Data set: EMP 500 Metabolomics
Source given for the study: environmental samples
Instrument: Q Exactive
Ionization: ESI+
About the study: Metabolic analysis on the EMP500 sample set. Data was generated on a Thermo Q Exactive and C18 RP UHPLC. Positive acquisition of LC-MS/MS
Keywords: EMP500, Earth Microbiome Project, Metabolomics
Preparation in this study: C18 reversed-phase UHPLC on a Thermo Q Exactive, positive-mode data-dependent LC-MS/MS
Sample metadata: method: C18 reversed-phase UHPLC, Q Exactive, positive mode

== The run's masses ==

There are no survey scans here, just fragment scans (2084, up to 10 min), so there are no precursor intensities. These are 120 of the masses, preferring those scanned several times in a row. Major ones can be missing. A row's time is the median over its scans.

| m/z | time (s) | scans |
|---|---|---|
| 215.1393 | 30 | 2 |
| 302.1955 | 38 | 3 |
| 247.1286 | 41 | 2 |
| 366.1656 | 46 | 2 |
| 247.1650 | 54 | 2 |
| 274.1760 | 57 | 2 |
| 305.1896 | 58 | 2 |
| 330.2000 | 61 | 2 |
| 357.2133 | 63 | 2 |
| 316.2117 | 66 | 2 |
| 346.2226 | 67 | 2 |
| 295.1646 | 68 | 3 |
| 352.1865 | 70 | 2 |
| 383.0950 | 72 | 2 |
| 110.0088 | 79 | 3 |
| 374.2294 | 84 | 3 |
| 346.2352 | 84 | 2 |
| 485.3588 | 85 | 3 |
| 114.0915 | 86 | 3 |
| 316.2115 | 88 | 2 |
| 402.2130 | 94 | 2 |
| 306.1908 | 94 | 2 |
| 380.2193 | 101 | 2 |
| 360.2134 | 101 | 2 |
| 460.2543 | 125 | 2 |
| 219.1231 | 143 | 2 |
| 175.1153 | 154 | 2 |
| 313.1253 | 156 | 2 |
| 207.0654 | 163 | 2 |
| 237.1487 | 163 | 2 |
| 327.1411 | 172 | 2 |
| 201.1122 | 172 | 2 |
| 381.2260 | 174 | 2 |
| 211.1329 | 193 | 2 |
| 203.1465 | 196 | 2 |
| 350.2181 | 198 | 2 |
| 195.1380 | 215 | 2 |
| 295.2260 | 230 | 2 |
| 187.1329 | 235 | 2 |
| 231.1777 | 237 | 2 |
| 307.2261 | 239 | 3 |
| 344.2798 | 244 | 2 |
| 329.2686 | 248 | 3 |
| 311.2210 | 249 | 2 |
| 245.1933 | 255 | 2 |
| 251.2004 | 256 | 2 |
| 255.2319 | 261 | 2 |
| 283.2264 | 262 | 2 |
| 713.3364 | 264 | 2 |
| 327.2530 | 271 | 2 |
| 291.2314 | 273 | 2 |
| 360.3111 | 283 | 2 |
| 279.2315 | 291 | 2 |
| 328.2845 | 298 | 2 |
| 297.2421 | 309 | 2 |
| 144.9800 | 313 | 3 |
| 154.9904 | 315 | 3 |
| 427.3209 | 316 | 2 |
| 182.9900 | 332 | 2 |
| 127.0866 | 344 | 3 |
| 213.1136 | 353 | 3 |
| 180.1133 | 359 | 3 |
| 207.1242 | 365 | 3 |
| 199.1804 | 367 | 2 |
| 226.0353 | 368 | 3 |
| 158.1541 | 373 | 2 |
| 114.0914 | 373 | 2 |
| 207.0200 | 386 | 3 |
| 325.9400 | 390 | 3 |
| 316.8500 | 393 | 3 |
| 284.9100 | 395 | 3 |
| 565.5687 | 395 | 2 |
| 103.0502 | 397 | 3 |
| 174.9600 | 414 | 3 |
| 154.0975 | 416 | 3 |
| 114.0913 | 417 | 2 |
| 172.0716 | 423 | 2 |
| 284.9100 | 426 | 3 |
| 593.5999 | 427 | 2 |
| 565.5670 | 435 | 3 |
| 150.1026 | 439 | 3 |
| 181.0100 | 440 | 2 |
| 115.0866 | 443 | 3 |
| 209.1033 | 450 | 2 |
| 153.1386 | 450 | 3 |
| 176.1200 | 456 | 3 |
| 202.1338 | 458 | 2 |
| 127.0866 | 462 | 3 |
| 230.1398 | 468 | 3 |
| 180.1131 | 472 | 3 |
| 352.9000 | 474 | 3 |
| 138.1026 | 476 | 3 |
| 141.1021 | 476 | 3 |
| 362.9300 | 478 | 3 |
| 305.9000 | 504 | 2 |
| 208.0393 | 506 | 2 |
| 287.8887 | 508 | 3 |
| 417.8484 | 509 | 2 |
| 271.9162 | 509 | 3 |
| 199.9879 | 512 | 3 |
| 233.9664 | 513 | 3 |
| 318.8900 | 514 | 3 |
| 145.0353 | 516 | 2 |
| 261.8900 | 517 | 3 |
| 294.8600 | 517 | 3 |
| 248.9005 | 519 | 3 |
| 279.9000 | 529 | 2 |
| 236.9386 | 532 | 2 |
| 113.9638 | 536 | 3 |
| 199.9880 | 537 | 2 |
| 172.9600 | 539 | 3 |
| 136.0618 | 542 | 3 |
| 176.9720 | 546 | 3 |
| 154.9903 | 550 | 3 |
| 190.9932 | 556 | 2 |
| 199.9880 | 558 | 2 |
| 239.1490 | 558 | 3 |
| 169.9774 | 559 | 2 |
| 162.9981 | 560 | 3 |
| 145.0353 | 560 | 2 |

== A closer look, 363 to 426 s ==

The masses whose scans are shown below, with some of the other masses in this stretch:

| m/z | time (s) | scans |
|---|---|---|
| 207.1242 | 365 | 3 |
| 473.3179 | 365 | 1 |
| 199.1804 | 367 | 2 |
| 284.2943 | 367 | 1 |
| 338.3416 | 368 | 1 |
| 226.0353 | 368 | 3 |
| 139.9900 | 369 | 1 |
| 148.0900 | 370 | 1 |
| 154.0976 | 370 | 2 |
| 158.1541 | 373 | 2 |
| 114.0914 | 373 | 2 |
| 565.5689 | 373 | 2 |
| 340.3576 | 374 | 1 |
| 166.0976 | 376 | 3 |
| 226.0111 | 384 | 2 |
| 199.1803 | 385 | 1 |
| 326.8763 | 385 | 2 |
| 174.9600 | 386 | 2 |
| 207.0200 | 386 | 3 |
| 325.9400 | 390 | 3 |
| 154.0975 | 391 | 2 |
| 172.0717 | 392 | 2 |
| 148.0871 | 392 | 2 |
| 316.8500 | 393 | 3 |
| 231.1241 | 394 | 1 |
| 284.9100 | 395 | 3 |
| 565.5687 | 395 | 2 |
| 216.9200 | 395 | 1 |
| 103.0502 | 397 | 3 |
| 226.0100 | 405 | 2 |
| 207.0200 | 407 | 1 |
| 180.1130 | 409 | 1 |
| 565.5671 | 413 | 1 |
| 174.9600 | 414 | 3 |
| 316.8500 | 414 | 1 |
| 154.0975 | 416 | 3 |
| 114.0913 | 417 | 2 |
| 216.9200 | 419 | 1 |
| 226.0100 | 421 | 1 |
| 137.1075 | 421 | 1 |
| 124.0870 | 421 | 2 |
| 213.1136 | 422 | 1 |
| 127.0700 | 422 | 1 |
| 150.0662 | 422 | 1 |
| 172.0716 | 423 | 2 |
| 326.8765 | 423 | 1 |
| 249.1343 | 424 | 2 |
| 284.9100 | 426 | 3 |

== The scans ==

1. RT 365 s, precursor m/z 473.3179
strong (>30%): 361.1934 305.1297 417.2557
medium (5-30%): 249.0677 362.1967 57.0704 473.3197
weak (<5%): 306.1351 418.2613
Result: Ion C29H46O3P+, likely [M+H]+ of C29H45O3P; structure open. Estimated probability 0.94. Likely class: Benzene and substituted derivatives.
Assigned peaks:
m/z 57.0704 C4H9+
m/z 249.0677 C13H14O3P+
m/z 305.1297 C17H22O3P+
m/z 361.1934 C21H30O3P+
m/z 417.2557 C25H38O3P+ (C4H8 lost)
m/z 473.3197 C29H46O3P+ precursor
Possible structures for C29H45O3P [M+H]+ (probability):
CC(C)(C)c1ccc(OP(C)(=O)Oc2ccc(C(C)(C)C)cc2C(C)(C)C)c(C(C)(C)C)c1: 0.25
bis(2,4-ditert-butylphenyl) methyl phosphite, COP(Oc1ccc(C(C)(C)C)cc1C(C)(C)C)Oc1ccc(C(C)(C)C)cc1C(C)(C)C: 0.14
Cc1cc(C(C)(C)C)c(OP(O)Oc2ccc(C(C)(C)C)cc2C(C)(C)C)c(C(C)(C)C)c1: 0.11
other: 0.50

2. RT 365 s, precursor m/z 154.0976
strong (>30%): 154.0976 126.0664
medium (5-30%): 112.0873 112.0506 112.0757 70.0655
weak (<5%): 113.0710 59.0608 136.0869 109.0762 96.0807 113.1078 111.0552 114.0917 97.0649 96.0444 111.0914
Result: Ion C7H12N3O+, likely [M+H]+ of C7H11N3O; structure open. Estimated probability 0.84.
Assigned peaks:
m/z 70.0655 C4H8N+ (C3H4N2O lost)
m/z 112.0506 C4H6N3O+ (C3H6 lost)
m/z 112.0757 C6H10NO+ (CH2N2 lost)
m/z 112.0873 C5H10N3+ (C2H2O lost)
m/z 126.0664 C5H8N3O+ (C2H4 lost)
m/z 154.0976 C7H12N3O+ precursor
Possible structures for C7H11N3O [M+H]+ (probability):
N-Acetylhistamine, CC(=O)NCCc1c[nH]cn1: 0.22
other: 0.78

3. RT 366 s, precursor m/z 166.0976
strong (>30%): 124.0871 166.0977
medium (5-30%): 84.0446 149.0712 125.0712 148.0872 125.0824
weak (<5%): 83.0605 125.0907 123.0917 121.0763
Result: The ion is C8H12N3O+. Estimated probability 1.00.
Assigned peaks:
m/z 83.0605 C4H7N2+ (C4H5NO lost)
m/z 84.0446 C4H6NO+ (C4H6N2 lost)
m/z 124.0871 C6H10N3+ (C2H2O lost)
m/z 125.0712 C6H9N2O+ (C2H3N lost)
m/z 148.0872 C8H10N3+ (H2O lost)
m/z 149.0712 C8H9N2O+ (NH3 lost)
m/z 166.0977 C8H12N3O+ precursor

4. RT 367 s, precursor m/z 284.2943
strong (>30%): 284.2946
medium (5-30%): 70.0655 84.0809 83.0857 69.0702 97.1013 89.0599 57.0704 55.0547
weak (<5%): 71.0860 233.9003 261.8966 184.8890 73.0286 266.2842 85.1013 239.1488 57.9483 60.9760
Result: Tentative composition C18H38NO+. May be an in-source fragment. Estimated probability 0.78.
Assigned peaks:
m/z 55.0547 C4H7+
m/z 57.0704 C4H9+
m/z 69.0702 C5H9+
m/z 70.0655 C4H8N+
m/z 71.0860 C5H11+
m/z 83.0857 C6H11+
m/z 84.0809 C5H10N+
m/z 85.1013 C6H13+
m/z 97.1013 C7H13+
m/z 266.2842 C18H36N+ (H2O lost)
m/z 284.2946 C18H38NO+ precursor

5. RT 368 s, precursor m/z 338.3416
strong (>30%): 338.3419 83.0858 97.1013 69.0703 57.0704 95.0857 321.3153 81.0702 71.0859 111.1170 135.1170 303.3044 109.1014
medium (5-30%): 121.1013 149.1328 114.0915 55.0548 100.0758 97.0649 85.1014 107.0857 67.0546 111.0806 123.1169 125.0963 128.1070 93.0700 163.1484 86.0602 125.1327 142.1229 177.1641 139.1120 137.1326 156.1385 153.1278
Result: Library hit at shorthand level: FA 22:1 amide | C22H43NO | [M+H]+. Class: fatty acid amide.
Assigned peaks:
m/z 55.0548 C4H7+
m/z 57.0704 C4H9+
m/z 67.0546 C5H7+
m/z 69.0703 C5H9+
m/z 71.0859 C5H11+
m/z 81.0702 C6H9+
m/z 83.0858 C6H11+
m/z 85.1014 C6H13+
m/z 86.0602 C4H8NO+
m/z 93.0700 C7H9+
m/z 95.0857 C7H11+
m/z 97.0649 C6H9O+
m/z 97.1013 C7H13+
m/z 100.0758 C5H10NO+
m/z 107.0857 C8H11+
m/z 109.1014 C8H13+
m/z 111.0806 C7H11O+
m/z 111.1170 C8H15+
m/z 114.0915 C6H12NO+
m/z 121.1013 C9H13+
m/z 123.1169 C9H15+
m/z 125.0963 C8H13O+
m/z 125.1327 C9H17+
m/z 128.1070 C7H14NO+
m/z 135.1170 C10H15+
m/z 137.1326 C10H17+
m/z 139.1120 C9H15O+
m/z 142.1229 C8H16NO+
m/z 149.1328 C11H17+
m/z 156.1385 C9H18NO+
m/z 163.1484 C12H19+
m/z 177.1641 C13H21+
m/z 303.3044 C22H39+ (H2O + NH3 lost)
m/z 321.3153 C22H41O+ (NH3 lost)
m/z 338.3419 C22H44NO+ precursor

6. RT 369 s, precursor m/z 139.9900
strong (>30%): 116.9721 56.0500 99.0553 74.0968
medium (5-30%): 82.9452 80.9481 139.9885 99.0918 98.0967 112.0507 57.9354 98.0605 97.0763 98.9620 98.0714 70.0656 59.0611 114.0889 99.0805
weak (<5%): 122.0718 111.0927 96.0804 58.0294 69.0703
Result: Unknown.

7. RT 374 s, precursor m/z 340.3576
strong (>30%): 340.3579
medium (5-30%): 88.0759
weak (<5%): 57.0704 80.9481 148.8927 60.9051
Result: The ion is C22H46NO+. Estimated probability 0.97.
Assigned peaks:
m/z 57.0704 C4H9+
m/z 88.0759 C4H10NO+
m/z 340.3579 C22H46NO+ precursor
Possible structures for C22H45NO [M+H]+ (probability):
Docosanamide, CCCCCCCCCCCCCCCCCCCCCC(N)=O: 0.14
4-octadecylmorpholine, CCCCCCCCCCCCCCCCCCN1CCOCC1: 0.10
4-(16-methylheptadecyl)morpholine, CC(C)CCCCCCCCCCCCCCCN1CCOCC1: 0.06
2-methyl-N-octadecylpropanamide, CCCCCCCCCCCCCCCCCCNC(=O)C(C)C: 0.03
other: 0.67

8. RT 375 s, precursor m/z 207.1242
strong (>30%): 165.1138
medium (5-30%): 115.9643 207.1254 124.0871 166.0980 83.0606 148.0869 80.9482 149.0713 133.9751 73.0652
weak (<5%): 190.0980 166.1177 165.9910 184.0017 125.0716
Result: The ion is C10H15N4O+. Estimated probability 0.95.
Assigned peaks:
m/z 73.0652 C4H9O+
m/z 83.0606 C4H7N2+
m/z 124.0871 C6H10N3+ (C4H5NO lost)
m/z 148.0869 C8H10N3+ (C2H5NO lost)
m/z 149.0713 C8H9N2O+ (C2H6N2 lost)
m/z 165.1138 C8H13N4+ (C2H2O lost)
m/z 166.0980 C8H12N3O+ (C2H3N lost)
m/z 207.1254 C10H15N4O+ precursor

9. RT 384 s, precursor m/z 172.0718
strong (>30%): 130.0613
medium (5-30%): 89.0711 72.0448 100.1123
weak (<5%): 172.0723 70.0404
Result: Ion C6H10N3O3+, likely [M+H]+ of C6H9N3O3; structure open. Estimated probability 0.91.
Assigned peaks:
m/z 72.0448 C3H6NO+
m/z 89.0711 C3H9N2O+ (C3HNO2 lost)
m/z 130.0613 C4H8N3O2+ (C2H2O lost)
m/z 172.0723 C6H10N3O3+ precursor
Possible structures for C6H9N3O3 [M+H]+ (probability):
1-[2-(nitromethylidene)imidazolidin-1-yl]ethanone, CC(=O)N1CCNC1=C[N+](=O)[O-]: 0.11
other: 0.89

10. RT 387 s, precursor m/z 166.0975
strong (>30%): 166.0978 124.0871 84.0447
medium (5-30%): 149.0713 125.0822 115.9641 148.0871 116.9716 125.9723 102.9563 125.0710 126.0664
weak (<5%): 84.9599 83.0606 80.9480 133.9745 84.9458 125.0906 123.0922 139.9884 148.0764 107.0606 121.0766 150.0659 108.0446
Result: The ion is C8H12N3O+. Estimated probability 1.00.
Assigned peaks:
m/z 83.0606 C4H7N2+ (C4H5NO lost)
m/z 84.0447 C4H6NO+ (C4H6N2 lost)
m/z 124.0871 C6H10N3+ (C2H2O lost)
m/z 125.0710 C6H9N2O+ (C2H3N lost)
m/z 126.0664 C5H8N3O+ (C3H4 lost)
m/z 148.0871 C8H10N3+ (H2O lost)
m/z 149.0713 C8H9N2O+ (NH3 lost)
m/z 166.0978 C8H12N3O+ precursor

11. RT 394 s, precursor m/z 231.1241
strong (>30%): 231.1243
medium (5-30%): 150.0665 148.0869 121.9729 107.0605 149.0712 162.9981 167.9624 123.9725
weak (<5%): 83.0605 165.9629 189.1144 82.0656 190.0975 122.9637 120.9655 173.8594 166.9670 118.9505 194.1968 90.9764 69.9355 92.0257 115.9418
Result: Ion C12H15N4O+, likely [M+H]+ of C12H14N4O; structure open. Estimated probability 0.93.
Assigned peaks:
m/z 82.0656 C5H8N+
m/z 83.0605 C4H7N2+
m/z 107.0605 C6H7N2+
m/z 148.0869 C8H10N3+ (C4H5NO lost)
m/z 149.0712 C8H9N2O+ (C4H6N2 lost)
m/z 150.0665 C7H8N3O+ (C5H7N lost)
m/z 189.1144 C10H13N4+ (C2H2O lost)
m/z 190.0975 C10H12N3O+ (C2H3N lost)
m/z 231.1243 C12H15N4O+ precursor
Possible structures for C12H14N4O [M+H]+ (probability):
Cc1cc(-n2c(C)nc(C)cc2=O)nc(C)n1 (in silico): 0.06
Cc1cc(N2N=C(C3CC3)CC2=O)nc(C)n1: 0.04
other: 0.90

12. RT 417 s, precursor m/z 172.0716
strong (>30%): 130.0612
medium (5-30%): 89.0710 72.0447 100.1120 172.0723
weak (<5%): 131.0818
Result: Ion C6H10N3O3+, likely [M+H]+ of C6H9N3O3; structure open. Estimated probability 0.91.
Assigned peaks:
m/z 72.0447 C3H6NO+
m/z 89.0710 C3H9N2O+ (C3HNO2 lost)
m/z 130.0612 C4H8N3O2+ (C2H2O lost)
m/z 172.0723 C6H10N3O3+ precursor

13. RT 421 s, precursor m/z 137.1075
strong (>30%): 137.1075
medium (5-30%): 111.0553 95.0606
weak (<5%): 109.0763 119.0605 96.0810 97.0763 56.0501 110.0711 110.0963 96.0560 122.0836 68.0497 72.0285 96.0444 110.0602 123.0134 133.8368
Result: The ion is C8H13N2+. Estimated probability 0.98.
Assigned peaks:
m/z 56.0501 C3H6N+ (C5H7N lost)
m/z 68.0497 C4H6N+ (C4H7N lost)
m/z 95.0606 C5H7N2+ (C3H6 lost)
m/z 96.0810 C6H10N+ (C2H3N lost)
m/z 97.0763 C5H9N2+ (C3H4 lost)
m/z 109.0763 C6H9N2+ (C2H4 lost)
m/z 110.0963 C7H12N+ (HCN lost)
m/z 122.0836 C7H10N2+•
m/z 137.1075 C8H13N2+ precursor

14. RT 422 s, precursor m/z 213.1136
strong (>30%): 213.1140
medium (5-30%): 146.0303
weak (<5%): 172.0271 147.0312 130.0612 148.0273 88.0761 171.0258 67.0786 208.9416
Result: Tentative composition C12H13N4+. Another ion of the same compound would help confirm this.

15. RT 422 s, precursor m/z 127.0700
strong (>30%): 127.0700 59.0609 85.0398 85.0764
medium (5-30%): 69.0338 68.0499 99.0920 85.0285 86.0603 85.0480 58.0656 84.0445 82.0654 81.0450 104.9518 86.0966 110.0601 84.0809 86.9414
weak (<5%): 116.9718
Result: Unassigned.

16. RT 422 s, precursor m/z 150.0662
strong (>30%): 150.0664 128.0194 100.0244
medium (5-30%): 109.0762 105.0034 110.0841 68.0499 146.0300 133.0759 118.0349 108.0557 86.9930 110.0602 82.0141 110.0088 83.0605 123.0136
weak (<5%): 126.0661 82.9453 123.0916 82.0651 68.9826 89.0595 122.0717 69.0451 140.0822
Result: The ion is C7H8N3O+. A better scan would help confirm this.

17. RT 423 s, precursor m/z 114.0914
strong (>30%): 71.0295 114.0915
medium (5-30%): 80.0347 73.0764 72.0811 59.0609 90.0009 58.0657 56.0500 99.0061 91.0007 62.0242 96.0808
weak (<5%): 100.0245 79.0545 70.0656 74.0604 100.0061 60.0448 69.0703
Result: The ion is C6H12NO+. Much of the strong signal is not assigned to this ion.

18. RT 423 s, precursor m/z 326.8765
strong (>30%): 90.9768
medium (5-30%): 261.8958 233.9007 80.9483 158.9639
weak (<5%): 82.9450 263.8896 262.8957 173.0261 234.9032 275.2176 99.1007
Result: Reads as inorganic or metal-containing ion. Estimated probability 0.80.

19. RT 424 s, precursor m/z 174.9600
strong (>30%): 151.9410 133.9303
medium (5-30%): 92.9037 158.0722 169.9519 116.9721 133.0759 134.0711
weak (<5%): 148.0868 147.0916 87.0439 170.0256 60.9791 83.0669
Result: Reads as inorganic or metal-containing ion. A better scan would help confirm this. Estimated probability 0.78.

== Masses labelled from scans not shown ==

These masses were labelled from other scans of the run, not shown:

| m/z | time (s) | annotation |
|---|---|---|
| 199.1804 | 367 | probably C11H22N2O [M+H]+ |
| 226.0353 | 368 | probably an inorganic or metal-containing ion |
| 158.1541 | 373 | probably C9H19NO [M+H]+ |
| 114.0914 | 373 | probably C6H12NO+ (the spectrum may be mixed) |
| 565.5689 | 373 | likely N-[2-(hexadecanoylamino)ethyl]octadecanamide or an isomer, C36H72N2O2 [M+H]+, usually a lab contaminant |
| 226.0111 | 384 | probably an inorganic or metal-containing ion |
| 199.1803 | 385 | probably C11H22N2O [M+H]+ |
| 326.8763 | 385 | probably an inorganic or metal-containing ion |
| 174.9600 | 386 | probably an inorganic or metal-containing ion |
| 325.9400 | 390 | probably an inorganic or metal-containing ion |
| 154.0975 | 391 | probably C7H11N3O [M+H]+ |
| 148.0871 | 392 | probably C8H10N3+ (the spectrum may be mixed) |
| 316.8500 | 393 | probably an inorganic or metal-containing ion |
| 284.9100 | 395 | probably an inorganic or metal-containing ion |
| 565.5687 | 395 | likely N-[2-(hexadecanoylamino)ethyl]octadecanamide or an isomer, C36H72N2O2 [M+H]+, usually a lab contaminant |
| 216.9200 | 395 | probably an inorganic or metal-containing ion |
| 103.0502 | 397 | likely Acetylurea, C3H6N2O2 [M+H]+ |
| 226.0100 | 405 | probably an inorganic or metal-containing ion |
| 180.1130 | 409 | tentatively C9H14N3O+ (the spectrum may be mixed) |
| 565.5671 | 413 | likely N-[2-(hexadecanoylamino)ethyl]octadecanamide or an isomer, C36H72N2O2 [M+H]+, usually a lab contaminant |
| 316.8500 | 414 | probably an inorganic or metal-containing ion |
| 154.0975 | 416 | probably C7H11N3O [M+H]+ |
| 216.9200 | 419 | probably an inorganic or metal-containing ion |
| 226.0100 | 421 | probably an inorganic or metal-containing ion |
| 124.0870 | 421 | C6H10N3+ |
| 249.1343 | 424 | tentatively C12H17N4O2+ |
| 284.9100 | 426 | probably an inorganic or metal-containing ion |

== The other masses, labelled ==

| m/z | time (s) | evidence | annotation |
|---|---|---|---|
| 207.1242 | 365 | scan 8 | C10H15N4O+ |
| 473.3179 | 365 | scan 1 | probably C29H45O3P [M+H]+ |
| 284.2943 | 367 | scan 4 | tentatively C18H38NO+ |
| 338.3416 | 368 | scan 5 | putatively FA 22:1 amide, C22H43NO [M+H]+, usually a lab contaminant |
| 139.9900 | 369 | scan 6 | unlabelled |
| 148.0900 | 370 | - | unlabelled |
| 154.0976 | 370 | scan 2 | probably C7H11N3O [M+H]+ |
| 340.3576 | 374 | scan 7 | C22H46NO+ |
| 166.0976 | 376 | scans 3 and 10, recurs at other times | C8H12N3O+ (perhaps background, or a peak's tail) |
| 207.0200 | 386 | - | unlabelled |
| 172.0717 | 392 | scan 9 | probably C6H9N3O3 [M+H]+ |
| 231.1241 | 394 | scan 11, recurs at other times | probably C12H14N4O [M+H]+ (perhaps background, or a peak's tail) |
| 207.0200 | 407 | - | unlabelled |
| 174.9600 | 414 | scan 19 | probably an inorganic or metal-containing ion |
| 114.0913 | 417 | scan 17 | probably C6H12NO+ (the spectrum may be mixed) |
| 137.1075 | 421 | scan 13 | C8H13N2+ |
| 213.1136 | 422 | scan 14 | tentatively C12H13N4+ |
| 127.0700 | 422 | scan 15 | unlabelled |
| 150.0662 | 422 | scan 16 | probably C7H8N3O+ |
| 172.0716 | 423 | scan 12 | probably C6H9N3O3 [M+H]+ |
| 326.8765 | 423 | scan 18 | probably an inorganic or metal-containing ion |